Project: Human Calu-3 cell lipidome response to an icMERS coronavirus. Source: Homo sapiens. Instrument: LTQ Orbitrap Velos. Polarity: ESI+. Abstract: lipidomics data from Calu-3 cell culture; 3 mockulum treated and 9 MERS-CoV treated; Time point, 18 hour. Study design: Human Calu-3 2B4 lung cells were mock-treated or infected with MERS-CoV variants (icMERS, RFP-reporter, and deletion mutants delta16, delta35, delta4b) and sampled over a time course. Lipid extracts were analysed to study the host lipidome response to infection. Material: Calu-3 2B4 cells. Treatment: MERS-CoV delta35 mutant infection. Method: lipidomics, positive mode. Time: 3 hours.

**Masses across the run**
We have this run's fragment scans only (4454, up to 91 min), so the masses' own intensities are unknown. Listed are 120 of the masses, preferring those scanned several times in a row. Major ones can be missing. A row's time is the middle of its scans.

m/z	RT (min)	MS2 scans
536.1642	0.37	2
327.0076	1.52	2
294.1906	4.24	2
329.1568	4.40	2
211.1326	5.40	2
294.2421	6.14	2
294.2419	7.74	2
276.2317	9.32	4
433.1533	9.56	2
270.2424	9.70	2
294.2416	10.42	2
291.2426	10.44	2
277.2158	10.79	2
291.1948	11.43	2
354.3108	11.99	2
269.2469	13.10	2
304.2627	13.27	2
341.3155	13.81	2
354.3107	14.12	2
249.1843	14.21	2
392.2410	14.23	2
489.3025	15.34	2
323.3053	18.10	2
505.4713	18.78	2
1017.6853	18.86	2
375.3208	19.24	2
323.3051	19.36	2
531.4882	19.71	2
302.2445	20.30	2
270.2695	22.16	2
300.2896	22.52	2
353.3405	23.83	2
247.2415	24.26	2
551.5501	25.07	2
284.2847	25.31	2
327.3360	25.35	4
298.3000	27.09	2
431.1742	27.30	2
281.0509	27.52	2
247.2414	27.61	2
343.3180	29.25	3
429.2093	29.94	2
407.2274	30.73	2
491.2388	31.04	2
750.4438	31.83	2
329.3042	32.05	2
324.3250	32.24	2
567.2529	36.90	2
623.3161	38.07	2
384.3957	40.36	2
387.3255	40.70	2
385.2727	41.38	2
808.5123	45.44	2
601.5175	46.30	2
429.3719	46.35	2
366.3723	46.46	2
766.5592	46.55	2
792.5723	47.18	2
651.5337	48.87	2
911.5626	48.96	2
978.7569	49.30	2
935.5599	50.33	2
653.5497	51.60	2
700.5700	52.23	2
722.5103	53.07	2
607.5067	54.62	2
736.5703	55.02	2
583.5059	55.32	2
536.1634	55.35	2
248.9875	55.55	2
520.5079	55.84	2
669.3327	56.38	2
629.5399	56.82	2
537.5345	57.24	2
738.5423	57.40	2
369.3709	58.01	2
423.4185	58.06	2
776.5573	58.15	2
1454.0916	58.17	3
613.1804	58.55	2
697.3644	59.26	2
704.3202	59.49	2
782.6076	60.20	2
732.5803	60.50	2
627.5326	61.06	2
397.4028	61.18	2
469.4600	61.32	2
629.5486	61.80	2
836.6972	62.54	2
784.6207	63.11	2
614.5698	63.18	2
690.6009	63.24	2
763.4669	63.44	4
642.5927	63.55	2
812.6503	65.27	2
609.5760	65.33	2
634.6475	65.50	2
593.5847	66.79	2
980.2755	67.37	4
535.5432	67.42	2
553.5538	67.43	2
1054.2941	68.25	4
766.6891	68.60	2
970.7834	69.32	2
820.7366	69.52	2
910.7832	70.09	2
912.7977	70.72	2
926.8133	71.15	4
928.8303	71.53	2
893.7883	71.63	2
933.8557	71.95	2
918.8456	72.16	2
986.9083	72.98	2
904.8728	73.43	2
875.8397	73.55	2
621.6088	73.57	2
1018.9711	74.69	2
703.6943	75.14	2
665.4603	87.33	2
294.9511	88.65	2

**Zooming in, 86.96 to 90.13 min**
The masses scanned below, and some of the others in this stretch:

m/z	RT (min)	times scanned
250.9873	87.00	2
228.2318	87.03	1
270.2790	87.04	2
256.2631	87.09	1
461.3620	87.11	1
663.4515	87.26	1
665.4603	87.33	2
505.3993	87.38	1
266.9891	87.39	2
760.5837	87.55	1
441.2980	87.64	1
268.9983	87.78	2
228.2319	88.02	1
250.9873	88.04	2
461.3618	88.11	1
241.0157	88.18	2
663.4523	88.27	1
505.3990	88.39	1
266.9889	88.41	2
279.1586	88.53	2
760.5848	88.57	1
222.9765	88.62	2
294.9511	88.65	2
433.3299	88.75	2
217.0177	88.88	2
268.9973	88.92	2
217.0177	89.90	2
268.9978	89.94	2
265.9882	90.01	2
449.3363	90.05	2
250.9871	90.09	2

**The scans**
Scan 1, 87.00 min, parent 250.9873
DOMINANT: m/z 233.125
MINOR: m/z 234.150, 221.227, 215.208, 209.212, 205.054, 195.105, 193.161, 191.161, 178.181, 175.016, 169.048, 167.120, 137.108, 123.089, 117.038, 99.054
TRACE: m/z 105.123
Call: Reads as inorganic or metal-containing ion. A better scan would help confirm this. (p = 0.78)

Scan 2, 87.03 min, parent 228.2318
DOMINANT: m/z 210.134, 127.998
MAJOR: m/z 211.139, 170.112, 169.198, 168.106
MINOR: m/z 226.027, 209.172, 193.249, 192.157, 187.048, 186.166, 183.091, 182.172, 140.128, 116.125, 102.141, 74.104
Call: Ion formula probably C14H30NO+. A better scan would help confirm this. Some main peaks are unassigned, so the spectrum may be mixed.

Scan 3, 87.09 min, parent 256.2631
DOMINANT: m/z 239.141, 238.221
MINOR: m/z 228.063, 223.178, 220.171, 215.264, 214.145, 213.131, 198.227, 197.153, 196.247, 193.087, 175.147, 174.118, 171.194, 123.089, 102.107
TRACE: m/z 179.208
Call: Ion formula probably C16H34NO+. A better scan would help confirm this.

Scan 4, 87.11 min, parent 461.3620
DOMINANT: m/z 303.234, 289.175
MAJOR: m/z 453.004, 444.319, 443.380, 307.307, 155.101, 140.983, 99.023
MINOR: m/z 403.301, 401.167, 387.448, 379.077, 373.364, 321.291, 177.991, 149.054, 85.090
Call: Ion formula probably C29H49O4+. A better scan would help confirm this. Some main peaks are unassigned, so the spectrum may be mixed.

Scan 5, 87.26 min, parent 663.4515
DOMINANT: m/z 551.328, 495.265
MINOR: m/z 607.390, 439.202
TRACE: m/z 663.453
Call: [M+H]+ of C42H63O4P; best candidate, uncertain: Tris(2,4-di-tert-butylphenyl)phosphate, CC(C)(C)c1ccc(OP(=O)(Oc2ccc(C(C)(C)C)cc2C(C)(C)C)Oc2ccc(C(C)(C)C)cc2C(C)(C)C)c(C(C)(C)C)c1. (p = 0.54).
Assigned peaks: 663.453: precursor | 607.390: C38H56O4P+ loss of C4H8 | 551.328: C34H48O4P+ loss of C8H16 | 495.265: C30H40O4P+ loss of C12H24 | 439.202: C26H32O4P+
Ranked candidates for C42H63O4P [M+H]+: 54% Tris(2,4-di-tert-butylphenyl)phosphate, CC(C)(C)c1ccc(OP(=O)(Oc2ccc(C(C)(C)C)cc2C(C)(C)C)Oc2ccc(C(C)(C)C)cc2C(C)(C)C)c(C(C)(C)C)c1 | 4% tris(3,5-ditert-butylphenyl) phosphate, CC(C)(C)c1cc(OP(=O)(Oc2cc(C(C)(C)C)cc(C(C)(C)C)c2)Oc2cc(C(C)(C)C)cc(C(C)(C)C)c2)cc(C(C)(C)C)c1 | 42% not listed

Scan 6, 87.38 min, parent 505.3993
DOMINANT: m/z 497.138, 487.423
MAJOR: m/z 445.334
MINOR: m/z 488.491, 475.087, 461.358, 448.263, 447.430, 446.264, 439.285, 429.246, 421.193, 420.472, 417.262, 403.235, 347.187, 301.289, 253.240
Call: Ion formula probably C30H53N2O4+. A better scan would help confirm this.

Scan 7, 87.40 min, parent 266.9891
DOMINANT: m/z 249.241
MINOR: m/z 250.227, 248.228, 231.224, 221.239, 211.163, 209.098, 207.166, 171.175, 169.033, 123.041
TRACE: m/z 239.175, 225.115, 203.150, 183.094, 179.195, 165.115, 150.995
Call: Reads as inorganic or metal-containing ion. A better scan would help confirm this. (p = 0.78)

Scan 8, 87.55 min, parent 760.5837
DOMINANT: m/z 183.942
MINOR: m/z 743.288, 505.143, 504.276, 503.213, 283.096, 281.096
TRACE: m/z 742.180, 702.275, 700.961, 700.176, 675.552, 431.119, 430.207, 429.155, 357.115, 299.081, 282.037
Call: Ion formula probably C42H83NO8P+. Some main peaks are unassigned, so the spectrum may be mixed.

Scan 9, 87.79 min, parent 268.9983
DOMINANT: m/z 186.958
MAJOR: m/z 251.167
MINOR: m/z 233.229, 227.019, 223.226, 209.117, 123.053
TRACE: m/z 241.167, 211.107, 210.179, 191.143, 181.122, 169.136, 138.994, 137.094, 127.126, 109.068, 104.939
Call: Likely salt cluster ion: C6H9O6Na4+. A better scan would help confirm this. (p = 0.95)

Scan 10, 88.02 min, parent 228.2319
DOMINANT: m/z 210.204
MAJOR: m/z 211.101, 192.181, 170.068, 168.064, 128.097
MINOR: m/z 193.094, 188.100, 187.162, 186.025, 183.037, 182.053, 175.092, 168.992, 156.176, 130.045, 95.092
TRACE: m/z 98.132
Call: Ion formula probably C14H30NO+. A better scan would help confirm this. Some main peaks are unassigned, so the spectrum may be mixed.

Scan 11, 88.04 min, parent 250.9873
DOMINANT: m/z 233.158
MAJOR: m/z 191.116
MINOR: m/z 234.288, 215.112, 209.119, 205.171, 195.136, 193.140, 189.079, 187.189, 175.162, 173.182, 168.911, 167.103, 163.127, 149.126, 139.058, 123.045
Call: Reads as inorganic or metal-containing ion. A better scan would help confirm this. (p = 0.78)

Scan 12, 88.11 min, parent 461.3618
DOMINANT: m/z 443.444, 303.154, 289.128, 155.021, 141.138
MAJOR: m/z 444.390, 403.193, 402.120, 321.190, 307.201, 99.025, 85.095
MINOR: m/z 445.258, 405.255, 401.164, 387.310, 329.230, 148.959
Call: Ion formula probably C29H49O4+. A better scan would help confirm this. Some main peaks are unassigned, so the spectrum may be mixed.

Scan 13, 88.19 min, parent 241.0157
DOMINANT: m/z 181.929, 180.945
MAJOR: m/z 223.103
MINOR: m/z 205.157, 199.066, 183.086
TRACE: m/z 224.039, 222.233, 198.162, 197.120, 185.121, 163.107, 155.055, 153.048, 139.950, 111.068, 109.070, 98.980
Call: Reads as inorganic or metal-containing ion. (p = 0.80)

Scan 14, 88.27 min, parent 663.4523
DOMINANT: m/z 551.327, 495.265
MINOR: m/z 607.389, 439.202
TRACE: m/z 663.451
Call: [M+H]+ of C42H63O4P; best candidate, uncertain: Tris(2,4-di-tert-butylphenyl)phosphate, CC(C)(C)c1ccc(OP(=O)(Oc2ccc(C(C)(C)C)cc2C(C)(C)C)Oc2ccc(C(C)(C)C)cc2C(C)(C)C)c(C(C)(C)C)c1. (p = 0.54).
Assigned peaks: 663.451: precursor | 607.389: C38H56O4P+ loss of C4H8 | 551.327: C34H48O4P+ loss of C8H16 | 495.265: C30H40O4P+ loss of C12H24 | 439.202: C26H32O4P+
Ranked candidates for C42H63O4P [M+H]+: 54% Tris(2,4-di-tert-butylphenyl)phosphate, CC(C)(C)c1ccc(OP(=O)(Oc2ccc(C(C)(C)C)cc2C(C)(C)C)Oc2ccc(C(C)(C)C)cc2C(C)(C)C)c(C(C)(C)C)c1 | 4% tris(3,5-ditert-butylphenyl) phosphate, CC(C)(C)c1cc(OP(=O)(Oc2cc(C(C)(C)C)cc(C(C)(C)C)c2)Oc2cc(C(C)(C)C)cc(C(C)(C)C)c2)cc(C(C)(C)C)c1 | 42% not listed

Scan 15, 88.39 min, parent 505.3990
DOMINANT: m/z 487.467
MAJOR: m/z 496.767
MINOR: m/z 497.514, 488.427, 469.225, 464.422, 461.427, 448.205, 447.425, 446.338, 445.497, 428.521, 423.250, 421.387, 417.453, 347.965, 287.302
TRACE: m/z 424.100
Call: Ion formula probably C30H53N2O4+. A better scan would help confirm this.

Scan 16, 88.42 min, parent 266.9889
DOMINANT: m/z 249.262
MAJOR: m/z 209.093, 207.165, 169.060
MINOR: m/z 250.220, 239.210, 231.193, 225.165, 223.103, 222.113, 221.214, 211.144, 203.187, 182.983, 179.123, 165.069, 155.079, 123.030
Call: Reads as inorganic or metal-containing ion. A better scan would help confirm this. (p = 0.78)

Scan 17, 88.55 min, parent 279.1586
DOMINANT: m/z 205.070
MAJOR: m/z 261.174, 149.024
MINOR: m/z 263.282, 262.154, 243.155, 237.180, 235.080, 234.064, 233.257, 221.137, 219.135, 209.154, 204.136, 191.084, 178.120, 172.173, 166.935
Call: Ion formula probably C16H23O4+. Some main peaks are unassigned, so the spectrum may be mixed.

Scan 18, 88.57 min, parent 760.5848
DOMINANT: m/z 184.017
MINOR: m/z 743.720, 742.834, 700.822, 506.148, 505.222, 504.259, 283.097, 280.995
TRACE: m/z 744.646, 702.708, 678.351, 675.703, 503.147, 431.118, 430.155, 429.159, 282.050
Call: Ion formula probably C42H83NO8P+. A better scan would help confirm this.

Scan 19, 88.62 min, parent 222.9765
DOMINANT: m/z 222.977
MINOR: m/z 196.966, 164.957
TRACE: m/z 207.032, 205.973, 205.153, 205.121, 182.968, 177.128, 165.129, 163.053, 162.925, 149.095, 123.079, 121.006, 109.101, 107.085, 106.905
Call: Reads as inorganic or metal-containing ion. (p = 0.80)

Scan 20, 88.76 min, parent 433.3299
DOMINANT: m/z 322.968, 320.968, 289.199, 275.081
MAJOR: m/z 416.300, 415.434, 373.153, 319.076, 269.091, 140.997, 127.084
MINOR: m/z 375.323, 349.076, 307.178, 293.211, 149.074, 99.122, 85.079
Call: Ion formula probably C27H45O4+. Some main peaks are unassigned, so the spectrum may be mixed.

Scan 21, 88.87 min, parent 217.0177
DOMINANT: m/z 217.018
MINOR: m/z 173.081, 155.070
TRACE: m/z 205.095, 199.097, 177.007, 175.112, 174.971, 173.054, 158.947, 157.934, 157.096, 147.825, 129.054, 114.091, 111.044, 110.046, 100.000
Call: Fragments with one fitting formula: 111.044 C6H7O2+. Formula: undetermined. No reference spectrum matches.

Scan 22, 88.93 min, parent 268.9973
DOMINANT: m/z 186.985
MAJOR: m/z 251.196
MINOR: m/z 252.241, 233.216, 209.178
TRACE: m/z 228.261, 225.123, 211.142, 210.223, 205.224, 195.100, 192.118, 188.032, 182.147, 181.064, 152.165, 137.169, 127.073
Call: Likely salt cluster ion: C6H9O6Na4+. A better scan would help confirm this. (p = 0.95)

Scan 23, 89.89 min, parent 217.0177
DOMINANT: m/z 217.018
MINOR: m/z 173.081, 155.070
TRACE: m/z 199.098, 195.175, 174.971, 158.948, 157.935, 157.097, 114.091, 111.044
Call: Fragments with one fitting formula: 111.044 C6H7O2+. Formula: undetermined. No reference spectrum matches.

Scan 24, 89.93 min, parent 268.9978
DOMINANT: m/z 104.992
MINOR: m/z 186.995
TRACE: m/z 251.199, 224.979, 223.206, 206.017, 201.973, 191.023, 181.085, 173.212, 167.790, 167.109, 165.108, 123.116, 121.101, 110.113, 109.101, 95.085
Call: Likely salt cluster ion: C6H9O6Na4+. (p = 0.97)

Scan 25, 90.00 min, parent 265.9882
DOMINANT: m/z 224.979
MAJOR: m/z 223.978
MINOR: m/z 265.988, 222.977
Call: Reads as inorganic or metal-containing ion. (p = 0.80)

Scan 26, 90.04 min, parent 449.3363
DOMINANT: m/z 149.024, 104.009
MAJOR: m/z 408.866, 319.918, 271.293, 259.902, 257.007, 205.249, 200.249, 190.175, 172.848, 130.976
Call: Ion formula probably C26H45N2O4+.

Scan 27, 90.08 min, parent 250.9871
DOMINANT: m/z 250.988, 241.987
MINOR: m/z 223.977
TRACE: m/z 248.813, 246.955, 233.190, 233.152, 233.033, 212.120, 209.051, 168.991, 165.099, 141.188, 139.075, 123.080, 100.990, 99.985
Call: Reads as inorganic or metal-containing ion. (p = 0.80)

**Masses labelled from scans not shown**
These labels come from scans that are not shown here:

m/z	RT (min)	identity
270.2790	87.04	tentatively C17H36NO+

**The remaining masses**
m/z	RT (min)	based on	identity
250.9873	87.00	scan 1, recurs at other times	probably an inorganic or metal-containing ion (perhaps background, or a peak's tail)
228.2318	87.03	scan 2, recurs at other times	tentatively C14H30NO+ (the spectrum may be mixed) (perhaps background, or a peak's tail)
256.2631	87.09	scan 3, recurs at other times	tentatively C16H34NO+ (perhaps background, or a peak's tail)
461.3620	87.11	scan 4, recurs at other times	tentatively C29H49O4+ (the spectrum may be mixed) (perhaps background, or a peak's tail)
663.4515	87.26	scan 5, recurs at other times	tentatively Tris(2,4-di-tert-butylphenyl)phosphate, C42H63O4P [M+H]+, usually a lab contaminant (perhaps background, or a peak's tail)
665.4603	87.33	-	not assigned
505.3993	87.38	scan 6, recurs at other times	tentatively C30H53N2O4+ (perhaps background, or a peak's tail)
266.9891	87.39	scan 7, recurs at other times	probably an inorganic or metal-containing ion (perhaps background, or a peak's tail)
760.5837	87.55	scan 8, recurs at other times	tentatively C42H83NO8P+ (the spectrum may be mixed) (perhaps background, or a peak's tail)
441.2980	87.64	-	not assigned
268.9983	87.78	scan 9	probably a salt cluster ion
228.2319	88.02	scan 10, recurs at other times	tentatively C14H30NO+ (the spectrum may be mixed) (perhaps background, or a peak's tail)
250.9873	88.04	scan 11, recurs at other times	probably an inorganic or metal-containing ion (perhaps background, or a peak's tail)
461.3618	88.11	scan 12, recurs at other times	tentatively C29H49O4+ (the spectrum may be mixed) (perhaps background, or a peak's tail)
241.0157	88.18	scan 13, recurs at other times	probably an inorganic or metal-containing ion (perhaps background, or a peak's tail)
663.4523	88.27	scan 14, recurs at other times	tentatively Tris(2,4-di-tert-butylphenyl)phosphate, C42H63O4P [M+H]+, usually a lab contaminant (perhaps background, or a peak's tail)
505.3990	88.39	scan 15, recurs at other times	tentatively C30H53N2O4+ (perhaps background, or a peak's tail)
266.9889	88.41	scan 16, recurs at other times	probably an inorganic or metal-containing ion (perhaps background, or a peak's tail)
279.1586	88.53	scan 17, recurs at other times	tentatively C16H23O4+ (the spectrum may be mixed) (perhaps background, or a peak's tail)
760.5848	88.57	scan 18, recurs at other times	tentatively C42H83NO8P+ (perhaps background, or a peak's tail)
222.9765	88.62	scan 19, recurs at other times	probably an inorganic or metal-containing ion (perhaps background, or a peak's tail)
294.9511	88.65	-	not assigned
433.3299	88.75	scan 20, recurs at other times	tentatively C27H45O4+ (the spectrum may be mixed) (perhaps background, or a peak's tail)
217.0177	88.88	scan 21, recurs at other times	not assigned (perhaps background, or a peak's tail)
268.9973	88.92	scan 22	probably a salt cluster ion
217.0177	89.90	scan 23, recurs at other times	not assigned (perhaps background, or a peak's tail)
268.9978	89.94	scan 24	probably a salt cluster ion
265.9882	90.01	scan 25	probably an inorganic or metal-containing ion
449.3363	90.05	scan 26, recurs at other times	tentatively C26H45N2O4+ (perhaps background, or a peak's tail)
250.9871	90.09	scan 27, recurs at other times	probably an inorganic or metal-containing ion (perhaps background, or a peak's tail)